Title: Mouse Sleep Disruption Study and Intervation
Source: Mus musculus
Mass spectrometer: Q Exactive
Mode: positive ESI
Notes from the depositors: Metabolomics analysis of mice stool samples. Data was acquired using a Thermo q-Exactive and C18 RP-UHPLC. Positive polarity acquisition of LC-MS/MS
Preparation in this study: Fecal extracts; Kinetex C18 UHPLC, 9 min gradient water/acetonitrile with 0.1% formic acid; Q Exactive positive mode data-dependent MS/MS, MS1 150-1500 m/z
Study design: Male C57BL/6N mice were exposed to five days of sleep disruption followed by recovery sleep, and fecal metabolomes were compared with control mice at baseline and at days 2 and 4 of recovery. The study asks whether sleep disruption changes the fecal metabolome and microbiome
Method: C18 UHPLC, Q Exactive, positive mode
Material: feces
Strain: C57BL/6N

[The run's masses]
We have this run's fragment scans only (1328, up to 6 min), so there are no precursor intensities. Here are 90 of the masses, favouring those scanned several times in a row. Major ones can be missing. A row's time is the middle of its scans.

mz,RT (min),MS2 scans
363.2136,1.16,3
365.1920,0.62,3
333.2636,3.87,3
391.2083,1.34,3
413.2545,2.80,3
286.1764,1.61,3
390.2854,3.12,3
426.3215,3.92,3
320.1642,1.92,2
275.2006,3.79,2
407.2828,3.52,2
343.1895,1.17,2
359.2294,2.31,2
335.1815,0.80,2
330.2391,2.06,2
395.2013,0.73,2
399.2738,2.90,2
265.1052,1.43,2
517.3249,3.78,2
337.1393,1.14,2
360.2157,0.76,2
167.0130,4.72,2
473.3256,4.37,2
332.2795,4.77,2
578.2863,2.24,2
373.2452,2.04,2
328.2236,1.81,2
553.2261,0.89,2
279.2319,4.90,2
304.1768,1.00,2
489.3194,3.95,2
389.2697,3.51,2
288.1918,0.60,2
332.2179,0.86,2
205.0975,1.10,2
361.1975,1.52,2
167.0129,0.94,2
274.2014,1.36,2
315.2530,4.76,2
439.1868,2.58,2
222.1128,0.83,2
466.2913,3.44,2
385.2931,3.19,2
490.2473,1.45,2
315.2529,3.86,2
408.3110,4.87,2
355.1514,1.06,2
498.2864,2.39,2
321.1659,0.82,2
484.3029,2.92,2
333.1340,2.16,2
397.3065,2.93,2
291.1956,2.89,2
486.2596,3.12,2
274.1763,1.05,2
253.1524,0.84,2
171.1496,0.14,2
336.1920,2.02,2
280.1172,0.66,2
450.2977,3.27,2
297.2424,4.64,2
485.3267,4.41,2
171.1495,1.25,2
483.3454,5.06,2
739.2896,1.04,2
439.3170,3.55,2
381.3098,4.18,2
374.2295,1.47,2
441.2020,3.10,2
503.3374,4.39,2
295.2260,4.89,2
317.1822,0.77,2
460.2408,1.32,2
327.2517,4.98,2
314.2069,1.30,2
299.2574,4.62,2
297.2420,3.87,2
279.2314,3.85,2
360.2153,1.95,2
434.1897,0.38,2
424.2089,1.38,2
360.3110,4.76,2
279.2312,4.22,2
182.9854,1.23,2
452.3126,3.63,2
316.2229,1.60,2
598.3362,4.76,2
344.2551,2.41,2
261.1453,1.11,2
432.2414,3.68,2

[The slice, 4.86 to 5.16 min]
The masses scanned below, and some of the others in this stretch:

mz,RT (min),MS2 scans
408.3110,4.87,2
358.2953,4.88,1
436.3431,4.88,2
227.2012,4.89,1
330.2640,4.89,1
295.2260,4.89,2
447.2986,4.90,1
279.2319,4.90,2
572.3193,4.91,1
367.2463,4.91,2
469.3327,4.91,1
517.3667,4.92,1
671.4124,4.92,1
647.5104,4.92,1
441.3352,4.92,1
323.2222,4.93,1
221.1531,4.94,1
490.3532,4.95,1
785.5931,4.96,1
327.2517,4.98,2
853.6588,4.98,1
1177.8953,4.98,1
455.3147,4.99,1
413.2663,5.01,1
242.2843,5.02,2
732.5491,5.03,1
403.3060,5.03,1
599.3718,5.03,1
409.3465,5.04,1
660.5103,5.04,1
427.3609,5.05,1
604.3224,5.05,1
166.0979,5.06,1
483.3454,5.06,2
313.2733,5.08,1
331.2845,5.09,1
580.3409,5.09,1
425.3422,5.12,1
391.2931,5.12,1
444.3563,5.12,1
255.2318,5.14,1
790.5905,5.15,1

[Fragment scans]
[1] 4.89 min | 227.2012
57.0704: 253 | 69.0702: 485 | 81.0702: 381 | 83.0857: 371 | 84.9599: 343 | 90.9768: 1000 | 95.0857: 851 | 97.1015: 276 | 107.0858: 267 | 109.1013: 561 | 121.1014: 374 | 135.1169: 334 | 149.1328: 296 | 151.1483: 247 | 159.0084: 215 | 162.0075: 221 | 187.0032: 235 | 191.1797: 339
Ion C14H27O2+, likely [M+H]+ of C14H26O2; structure open.
Assigned peaks: m/z 57.0704 C4H9+ | m/z 69.0702 C5H9+ | m/z 81.0702 C6H9+ | m/z 83.0857 C6H11+ | m/z 95.0857 C7H11+ | m/z 97.1015 C7H13+ | m/z 107.0858 C8H11+ | m/z 109.1013 C8H13+ | m/z 121.1014 C9H13+ | m/z 149.1328 C11H17+ | m/z 151.1483 C11H19+ | m/z 191.1797 C14H23+

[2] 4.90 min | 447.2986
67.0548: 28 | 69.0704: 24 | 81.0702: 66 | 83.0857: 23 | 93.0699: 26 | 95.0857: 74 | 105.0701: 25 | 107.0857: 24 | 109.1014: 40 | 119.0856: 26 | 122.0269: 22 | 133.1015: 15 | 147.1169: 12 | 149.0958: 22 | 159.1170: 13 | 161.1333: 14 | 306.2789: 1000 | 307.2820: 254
Neutral losses: C2H8NO4P to 306.2789. Low-mass fragments fit 95.0857 C7H11+, 81.0702 C6H9+.

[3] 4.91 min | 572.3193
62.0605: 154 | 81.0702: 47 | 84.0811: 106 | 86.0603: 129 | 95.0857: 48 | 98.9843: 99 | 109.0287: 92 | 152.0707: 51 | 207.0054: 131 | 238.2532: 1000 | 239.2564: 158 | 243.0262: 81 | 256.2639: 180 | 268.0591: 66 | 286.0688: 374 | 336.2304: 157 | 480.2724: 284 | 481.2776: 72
Ranked ion formulas (unconfirmed): C25H51NO11P+ 0.78; C30H47NNaO8+ 0.13. Assuming C25H51NO11P+: fragment formulas: 480.2724 C22H43NO8P+, 336.2304 C16H35NO4P+, 286.0688 C8H17NO8P+, 268.0591 C8H15NO7P+, 256.2639 C16H34NO+, 243.0262 C6H12O8P+, 238.2532 C16H32N+, 207.0054 C6H8O6P+, 152.0707 C8H10NO2+, 109.0287 C6H5O2+, 98.9843 H4O4P+, 95.0857 C7H11+, 86.0603 C4H8NO+, 84.0811 C5H10N+, 81.0702 C6H9+, 62.0605 C2H8NO+.

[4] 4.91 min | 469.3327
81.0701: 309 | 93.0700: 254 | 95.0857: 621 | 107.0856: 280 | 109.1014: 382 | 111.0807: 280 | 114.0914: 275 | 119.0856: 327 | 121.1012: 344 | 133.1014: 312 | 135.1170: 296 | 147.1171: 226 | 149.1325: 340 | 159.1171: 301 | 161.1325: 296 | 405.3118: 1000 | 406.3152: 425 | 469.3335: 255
Low-mass fragments fit 161.1325 C12H17+, 159.1171 C12H15+, 149.1325 C11H17+, 147.1171 C11H15+, 135.1170 C10H15+, 133.1014 C10H13+, 121.1012 C9H13+, 119.0856 C9H11+, 109.1014 C8H13+, 107.0856 C8H11+, 95.0857 C7H11+, 93.0700 C7H9+, 81.0701 C6H9+.

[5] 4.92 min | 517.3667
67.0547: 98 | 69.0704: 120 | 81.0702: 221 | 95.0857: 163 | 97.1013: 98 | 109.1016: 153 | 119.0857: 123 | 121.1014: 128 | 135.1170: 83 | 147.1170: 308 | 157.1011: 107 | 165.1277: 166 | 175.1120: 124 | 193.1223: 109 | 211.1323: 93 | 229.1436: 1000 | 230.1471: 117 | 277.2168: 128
Low-mass fragments fit 157.1011 C12H13+, 147.1170 C11H15+, 135.1170 C10H15+, 121.1014 C9H13+, 119.0857 C9H11+, 109.1016 C8H13+, 97.1013 C7H13+, 95.0857 C7H11+, 81.0702 C6H9+, 69.0704 C5H9+, 67.0547 C5H7+.

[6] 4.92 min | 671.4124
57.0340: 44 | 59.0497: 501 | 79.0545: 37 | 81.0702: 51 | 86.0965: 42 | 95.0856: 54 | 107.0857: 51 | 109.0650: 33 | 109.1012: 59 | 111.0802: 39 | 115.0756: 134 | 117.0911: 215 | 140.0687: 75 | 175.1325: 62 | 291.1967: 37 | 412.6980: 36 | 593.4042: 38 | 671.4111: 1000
Ion C37H60NaO9+, likely [M+Na]+ of C37H60O9; structure open. This ion alone may not settle the call.
Assigned peaks: m/z 57.0340 C3H5O+ | m/z 59.0497 C3H7O+ | m/z 79.0545 C6H7+ | m/z 81.0702 C6H9+ | m/z 95.0856 C7H11+ | m/z 107.0857 C8H11+ | m/z 109.0650 C7H9O+ | m/z 109.1012 C8H13+ | m/z 111.0802 C7H11O+ | m/z 115.0756 C6H11O2+ | m/z 117.0911 C6H13O2+ | m/z 175.1325 C9H19O3+ | m/z 291.1967 C18H27O3+ | m/z 671.4111 C37H60NaO9+ precursor

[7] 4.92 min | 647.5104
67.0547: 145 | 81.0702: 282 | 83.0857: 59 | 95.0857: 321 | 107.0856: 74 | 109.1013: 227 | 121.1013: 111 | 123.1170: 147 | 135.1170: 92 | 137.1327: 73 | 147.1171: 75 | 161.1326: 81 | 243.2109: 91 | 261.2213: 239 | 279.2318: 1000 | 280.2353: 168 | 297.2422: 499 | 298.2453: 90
Ion formula probably C36H71O9+. This ion alone may not settle the call.
Assigned peaks: m/z 67.0547 C5H7+ | m/z 81.0702 C6H9+ | m/z 83.0857 C6H11+ | m/z 95.0857 C7H11+ | m/z 107.0856 C8H11+ | m/z 109.1013 C8H13+ | m/z 121.1013 C9H13+ | m/z 123.1170 C9H15+ | m/z 135.1170 C10H15+ | m/z 137.1327 C10H17+ | m/z 147.1171 C11H15+ | m/z 161.1326 C12H17+ | m/z 243.2109 C18H27+ | m/z 261.2213 C18H29O+ | m/z 279.2318 C18H31O2+ | m/z 297.2422 C18H33O3+

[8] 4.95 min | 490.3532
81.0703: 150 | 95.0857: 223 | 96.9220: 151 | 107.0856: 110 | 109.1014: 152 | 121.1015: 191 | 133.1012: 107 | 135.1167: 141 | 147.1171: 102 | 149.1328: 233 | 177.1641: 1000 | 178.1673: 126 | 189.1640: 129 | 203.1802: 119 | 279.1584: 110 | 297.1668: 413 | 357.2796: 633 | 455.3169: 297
Ion C29H48NO5+, likely [M+NH4]+ of C29H44O5; structure open.
Assigned peaks: m/z 81.0703 C6H9+ | m/z 95.0857 C7H11+ | m/z 107.0856 C8H11+ | m/z 109.1014 C8H13+ | m/z 121.1015 C9H13+ | m/z 133.1012 C10H13+ | m/z 135.1167 C10H15+ | m/z 147.1171 C11H15+ | m/z 149.1328 C11H17+ | m/z 177.1641 C13H21+ | m/z 189.1640 C14H21+ | m/z 203.1802 C15H23+ | m/z 279.1584 C16H23O4+ | m/z 357.2796 C24H37O2+ | m/z 455.3169 C29H43O4+

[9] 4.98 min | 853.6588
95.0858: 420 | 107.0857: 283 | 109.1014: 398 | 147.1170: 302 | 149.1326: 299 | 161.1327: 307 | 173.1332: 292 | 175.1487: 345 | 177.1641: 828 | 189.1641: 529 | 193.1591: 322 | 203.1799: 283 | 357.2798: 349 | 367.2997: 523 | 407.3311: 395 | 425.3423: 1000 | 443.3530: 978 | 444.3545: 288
Low-mass fragments fit 173.1332 C13H17+, 161.1327 C12H17+, 149.1326 C11H17+, 147.1170 C11H15+, 109.1014 C8H13+, 107.0857 C8H11+, 95.0858 C7H11+.

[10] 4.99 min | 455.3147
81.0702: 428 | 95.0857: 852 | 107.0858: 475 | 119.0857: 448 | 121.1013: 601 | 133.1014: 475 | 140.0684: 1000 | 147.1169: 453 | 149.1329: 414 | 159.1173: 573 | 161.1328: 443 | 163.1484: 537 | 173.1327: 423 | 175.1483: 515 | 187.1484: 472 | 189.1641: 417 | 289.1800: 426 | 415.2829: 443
Elutes with scan 8, and the two masses fit one molecule, C29H44O5, as [M+NH4]+ there and [M+H-H2O]+ here. The ion is then C29H43O4+.
Assigned peaks: m/z 81.0702 C6H9+ | m/z 95.0857 C7H11+ | m/z 107.0858 C8H11+ | m/z 119.0857 C9H11+ | m/z 121.1013 C9H13+ | m/z 133.1014 C10H13+ | m/z 147.1169 C11H15+ | m/z 149.1329 C11H17+ | m/z 159.1173 C12H15+ | m/z 161.1328 C12H17+ | m/z 163.1484 C12H19+ | m/z 173.1327 C13H17+ | m/z 175.1483 C13H19+ | m/z 187.1484 C14H19+ | m/z 189.1641 C14H21+ | m/z 289.1800 C18H25O3+ | m/z 415.2829 C26H39O4+

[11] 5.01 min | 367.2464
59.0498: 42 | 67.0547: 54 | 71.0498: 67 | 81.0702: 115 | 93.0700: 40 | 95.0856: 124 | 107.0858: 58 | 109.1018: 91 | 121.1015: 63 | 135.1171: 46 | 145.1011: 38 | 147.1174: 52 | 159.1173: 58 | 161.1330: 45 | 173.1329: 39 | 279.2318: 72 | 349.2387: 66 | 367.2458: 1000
Ion C19H36NaO5+, likely [M+Na]+ of C19H36O5; structure open. This ion alone may not settle the call.
Assigned peaks: m/z 59.0498 C3H7O+ | m/z 67.0547 C5H7+ | m/z 71.0498 C4H7O+ | m/z 81.0702 C6H9+ | m/z 93.0700 C7H9+ | m/z 95.0856 C7H11+ | m/z 107.0858 C8H11+ | m/z 109.1018 C8H13+ | m/z 121.1015 C9H13+ | m/z 135.1171 C10H15+ | m/z 145.1011 C11H13+ | m/z 147.1174 C11H15+ | m/z 159.1173 C12H15+ | m/z 161.1330 C12H17+ | m/z 173.1329 C13H17+ | m/z 279.2318 C18H31O2+ | m/z 367.2458 C19H36NaO5+ precursor

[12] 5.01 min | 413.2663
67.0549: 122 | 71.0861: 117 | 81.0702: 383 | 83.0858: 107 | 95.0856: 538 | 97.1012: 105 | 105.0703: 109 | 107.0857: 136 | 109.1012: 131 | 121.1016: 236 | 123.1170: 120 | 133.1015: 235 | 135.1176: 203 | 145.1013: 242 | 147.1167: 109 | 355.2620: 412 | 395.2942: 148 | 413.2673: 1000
Low-mass fragments fit 147.1167 C11H15+, 145.1013 C11H13+, 135.1176 C10H15+, 133.1015 C10H13+, 123.1170 C9H15+, 121.1016 C9H13+, 109.1012 C8H13+, 107.0857 C8H11+, 105.0703 C8H9+, 97.1012 C7H13+, 95.0856 C7H11+, 83.0858 C6H11+, 81.0702 C6H9+, 71.0861 C5H11+, 67.0549 C5H7+.

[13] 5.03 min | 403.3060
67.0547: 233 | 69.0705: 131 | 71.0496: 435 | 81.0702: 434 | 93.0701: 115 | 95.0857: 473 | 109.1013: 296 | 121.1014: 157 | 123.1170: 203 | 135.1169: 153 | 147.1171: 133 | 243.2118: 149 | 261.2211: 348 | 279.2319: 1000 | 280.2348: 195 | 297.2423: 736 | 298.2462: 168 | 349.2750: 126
Ion C22H43O6+, likely [M+H]+ of C22H42O6; structure open.
Assigned peaks: m/z 67.0547 C5H7+ | m/z 69.0705 C5H9+ | m/z 71.0496 C4H7O+ | m/z 81.0702 C6H9+ | m/z 93.0701 C7H9+ | m/z 95.0857 C7H11+ | m/z 109.1013 C8H13+ | m/z 121.1014 C9H13+ | m/z 123.1170 C9H15+ | m/z 135.1169 C10H15+ | m/z 147.1171 C11H15+ | m/z 297.2423 C18H33O3+ | m/z 349.2750 C22H37O3+

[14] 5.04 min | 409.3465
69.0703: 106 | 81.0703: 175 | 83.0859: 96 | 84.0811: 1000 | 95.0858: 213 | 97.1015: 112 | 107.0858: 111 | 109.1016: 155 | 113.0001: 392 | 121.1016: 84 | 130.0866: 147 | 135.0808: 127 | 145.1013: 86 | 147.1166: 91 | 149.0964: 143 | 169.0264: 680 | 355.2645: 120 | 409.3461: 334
Low-mass fragments fit 147.1166 C11H15+, 145.1013 C11H13+, 135.0808 C9H11O+, 121.1016 C9H13+, 109.1016 C8H13+, 107.0858 C8H11+, 97.1015 C7H13+, 95.0858 C7H11+, 84.0811 C5H10N+, 83.0859 C6H11+, 81.0703 C6H9+, 69.0703 C5H9+. Often a marker: 84.0811 (lysine or pipecolate immonium); isomers are possible.

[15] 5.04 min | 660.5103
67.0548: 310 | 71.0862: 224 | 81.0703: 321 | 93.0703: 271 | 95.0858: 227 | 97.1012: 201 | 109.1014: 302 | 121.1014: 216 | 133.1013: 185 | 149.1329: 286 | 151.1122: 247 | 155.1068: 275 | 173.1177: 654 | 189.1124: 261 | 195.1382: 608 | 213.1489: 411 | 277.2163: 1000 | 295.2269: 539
Ranked ion formulas (unconfirmed): C40H71NO4P+ 0.10. Low-mass fragments fit 151.1122 C10H15O+, 149.1329 C11H17+, 133.1013 C10H13+, 121.1014 C9H13+, 109.1014 C8H13+, 97.1012 C7H13+, 95.0858 C7H11+, 93.0703 C7H9+, 81.0703 C6H9+, 71.0862 C5H11+, 67.0548 C5H7+.

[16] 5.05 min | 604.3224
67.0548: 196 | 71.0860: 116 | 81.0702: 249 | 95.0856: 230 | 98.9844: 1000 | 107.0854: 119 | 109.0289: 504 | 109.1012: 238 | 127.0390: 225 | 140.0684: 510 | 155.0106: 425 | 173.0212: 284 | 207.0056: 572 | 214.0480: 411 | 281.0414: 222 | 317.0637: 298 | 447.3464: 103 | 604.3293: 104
Ion C34H47NNaO7+, likely [M+Na]+ of C34H47NO7; structure open. A better scan would help confirm this.
Ranked candidates for C34H47NO7 [M+Na]+: CC(CCC(=O)O)C1CCC2C3C(O)CC4CC(OC(=O)CC5C(=O)Nc6ccccc65)CCC4(C)C3CC(O)C12C (in silico): 14% | other: 86%
Assigned peaks: m/z 67.0548 C5H7+ | m/z 71.0860 C5H11+ | m/z 81.0702 C6H9+ | m/z 95.0856 C7H11+ | m/z 107.0854 C8H11+ | m/z 109.0289 C6H5O2+ | m/z 109.1012 C8H13+ | m/z 127.0390 C6H7O3+ | m/z 140.0684 C5H11NNaO2+ | m/z 173.0212 C8H6NaO3+ | m/z 214.0480 C10H9NNaO3+ | m/z 281.0414 C14H10NaO5+ | m/z 317.0637 C14H14NaO7+ | m/z 604.3293 C34H47NNaO7+ precursor

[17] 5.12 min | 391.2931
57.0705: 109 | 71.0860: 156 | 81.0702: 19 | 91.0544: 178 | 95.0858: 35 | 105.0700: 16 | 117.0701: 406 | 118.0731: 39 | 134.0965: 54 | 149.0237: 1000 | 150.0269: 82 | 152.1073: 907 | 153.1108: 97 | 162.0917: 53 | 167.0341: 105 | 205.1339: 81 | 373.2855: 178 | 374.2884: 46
Ion C23H39N2O3+, likely [M+H]+ of C23H38N2O3; structure open.
Ranked candidates for C23H38N2O3 [M+H]+: CCCCCCCCCCC(=O)NC(C)C(=O)NC(CO)Cc1ccccc1 (in silico): 16% | other: 84%
Assigned peaks: m/z 57.0705 C4H9+ | m/z 71.0860 C5H11+ | m/z 91.0544 C7H7+ | m/z 117.0701 C9H9+ | m/z 134.0965 C9H12N+ | m/z 149.0237 C8H5O3+ | m/z 152.1073 C9H14NO+ | m/z 162.0917 C10H12NO+ | m/z 205.1339 C12H17N2O+ | m/z 373.2855 C23H37N2O2+

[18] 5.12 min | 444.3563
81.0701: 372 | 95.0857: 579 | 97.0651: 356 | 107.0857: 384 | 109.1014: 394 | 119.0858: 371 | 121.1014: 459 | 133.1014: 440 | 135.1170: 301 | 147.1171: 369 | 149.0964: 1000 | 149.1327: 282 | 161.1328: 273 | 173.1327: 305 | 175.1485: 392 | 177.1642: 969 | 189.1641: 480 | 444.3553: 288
Ion C29H47O3+, likely [M+H]+ of C29H46O3; structure open. The selected precursor is its M+1 isotope peak.

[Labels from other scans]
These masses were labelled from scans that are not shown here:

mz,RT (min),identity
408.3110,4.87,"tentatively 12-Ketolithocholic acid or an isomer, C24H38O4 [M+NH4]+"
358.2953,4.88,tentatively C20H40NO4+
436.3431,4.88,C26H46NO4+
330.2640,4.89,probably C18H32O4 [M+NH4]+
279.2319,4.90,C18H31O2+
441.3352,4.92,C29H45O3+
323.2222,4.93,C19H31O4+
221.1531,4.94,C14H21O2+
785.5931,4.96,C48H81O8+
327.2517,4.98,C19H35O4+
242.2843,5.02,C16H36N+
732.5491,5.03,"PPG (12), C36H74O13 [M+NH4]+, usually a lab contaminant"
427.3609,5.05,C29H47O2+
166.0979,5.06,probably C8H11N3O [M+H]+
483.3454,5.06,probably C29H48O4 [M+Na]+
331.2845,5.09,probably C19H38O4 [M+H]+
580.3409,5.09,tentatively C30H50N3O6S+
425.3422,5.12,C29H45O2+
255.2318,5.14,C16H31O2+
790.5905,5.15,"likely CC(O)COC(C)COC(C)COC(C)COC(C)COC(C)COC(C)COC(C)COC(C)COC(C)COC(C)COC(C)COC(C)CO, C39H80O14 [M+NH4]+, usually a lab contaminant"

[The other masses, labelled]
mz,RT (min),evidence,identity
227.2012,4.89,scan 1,probably C14H26O2 [M+H]+
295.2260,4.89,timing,probably [M+H-H2O]+ of the molecule that gives 330.2640 (C18H32O4)
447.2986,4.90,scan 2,not assigned
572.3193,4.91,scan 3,not assigned
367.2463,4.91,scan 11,probably C19H36O5 [M+Na]+
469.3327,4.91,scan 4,not assigned
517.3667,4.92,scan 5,not assigned
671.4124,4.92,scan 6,probably C37H60O9 [M+Na]+
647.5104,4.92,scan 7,tentatively C36H71O9+
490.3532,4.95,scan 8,probably C29H44O5 [M+NH4]+
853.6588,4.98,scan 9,not assigned
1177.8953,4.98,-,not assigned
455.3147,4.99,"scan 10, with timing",probably [M+H-H2O]+ of the molecule that gives 490.3532 (C29H44O5)
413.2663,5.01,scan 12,not assigned
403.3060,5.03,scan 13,probably C22H42O6 [M+H]+
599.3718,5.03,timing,probably [M+NH4]+ of the molecule that gives 604.3224 (C34H47NO7)
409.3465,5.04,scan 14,not assigned
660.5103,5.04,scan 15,not assigned
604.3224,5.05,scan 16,probably C34H47NO7 [M+Na]+
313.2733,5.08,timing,probably [M+H-H2O]+ of the molecule that gives 331.2845 (C19H38O4)
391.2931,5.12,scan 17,probably C23H38N2O3 [M+H]+
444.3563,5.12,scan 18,perhaps an isotope peak of C29H47O3+

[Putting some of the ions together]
- At 4.89 min, 2 masses probably come from one molecule, C18H32O4: 330.2640 [M+NH4]+ and 295.2260 [M+H-H2O]+.
- At 4.95 min, 2 masses probably come from one molecule, C29H44O5: 490.3532 [M+NH4]+ and 455.3147 [M+H-H2O]+.
- At 5.05 min, 2 masses probably come from one molecule, C34H47NO7: 604.3224 [M+Na]+ and 599.3718 [M+NH4]+.
- At 5.09 min, 2 masses probably come from one molecule, C19H38O4: 331.2845 [M+H]+ and 313.2733 [M+H-H2O]+.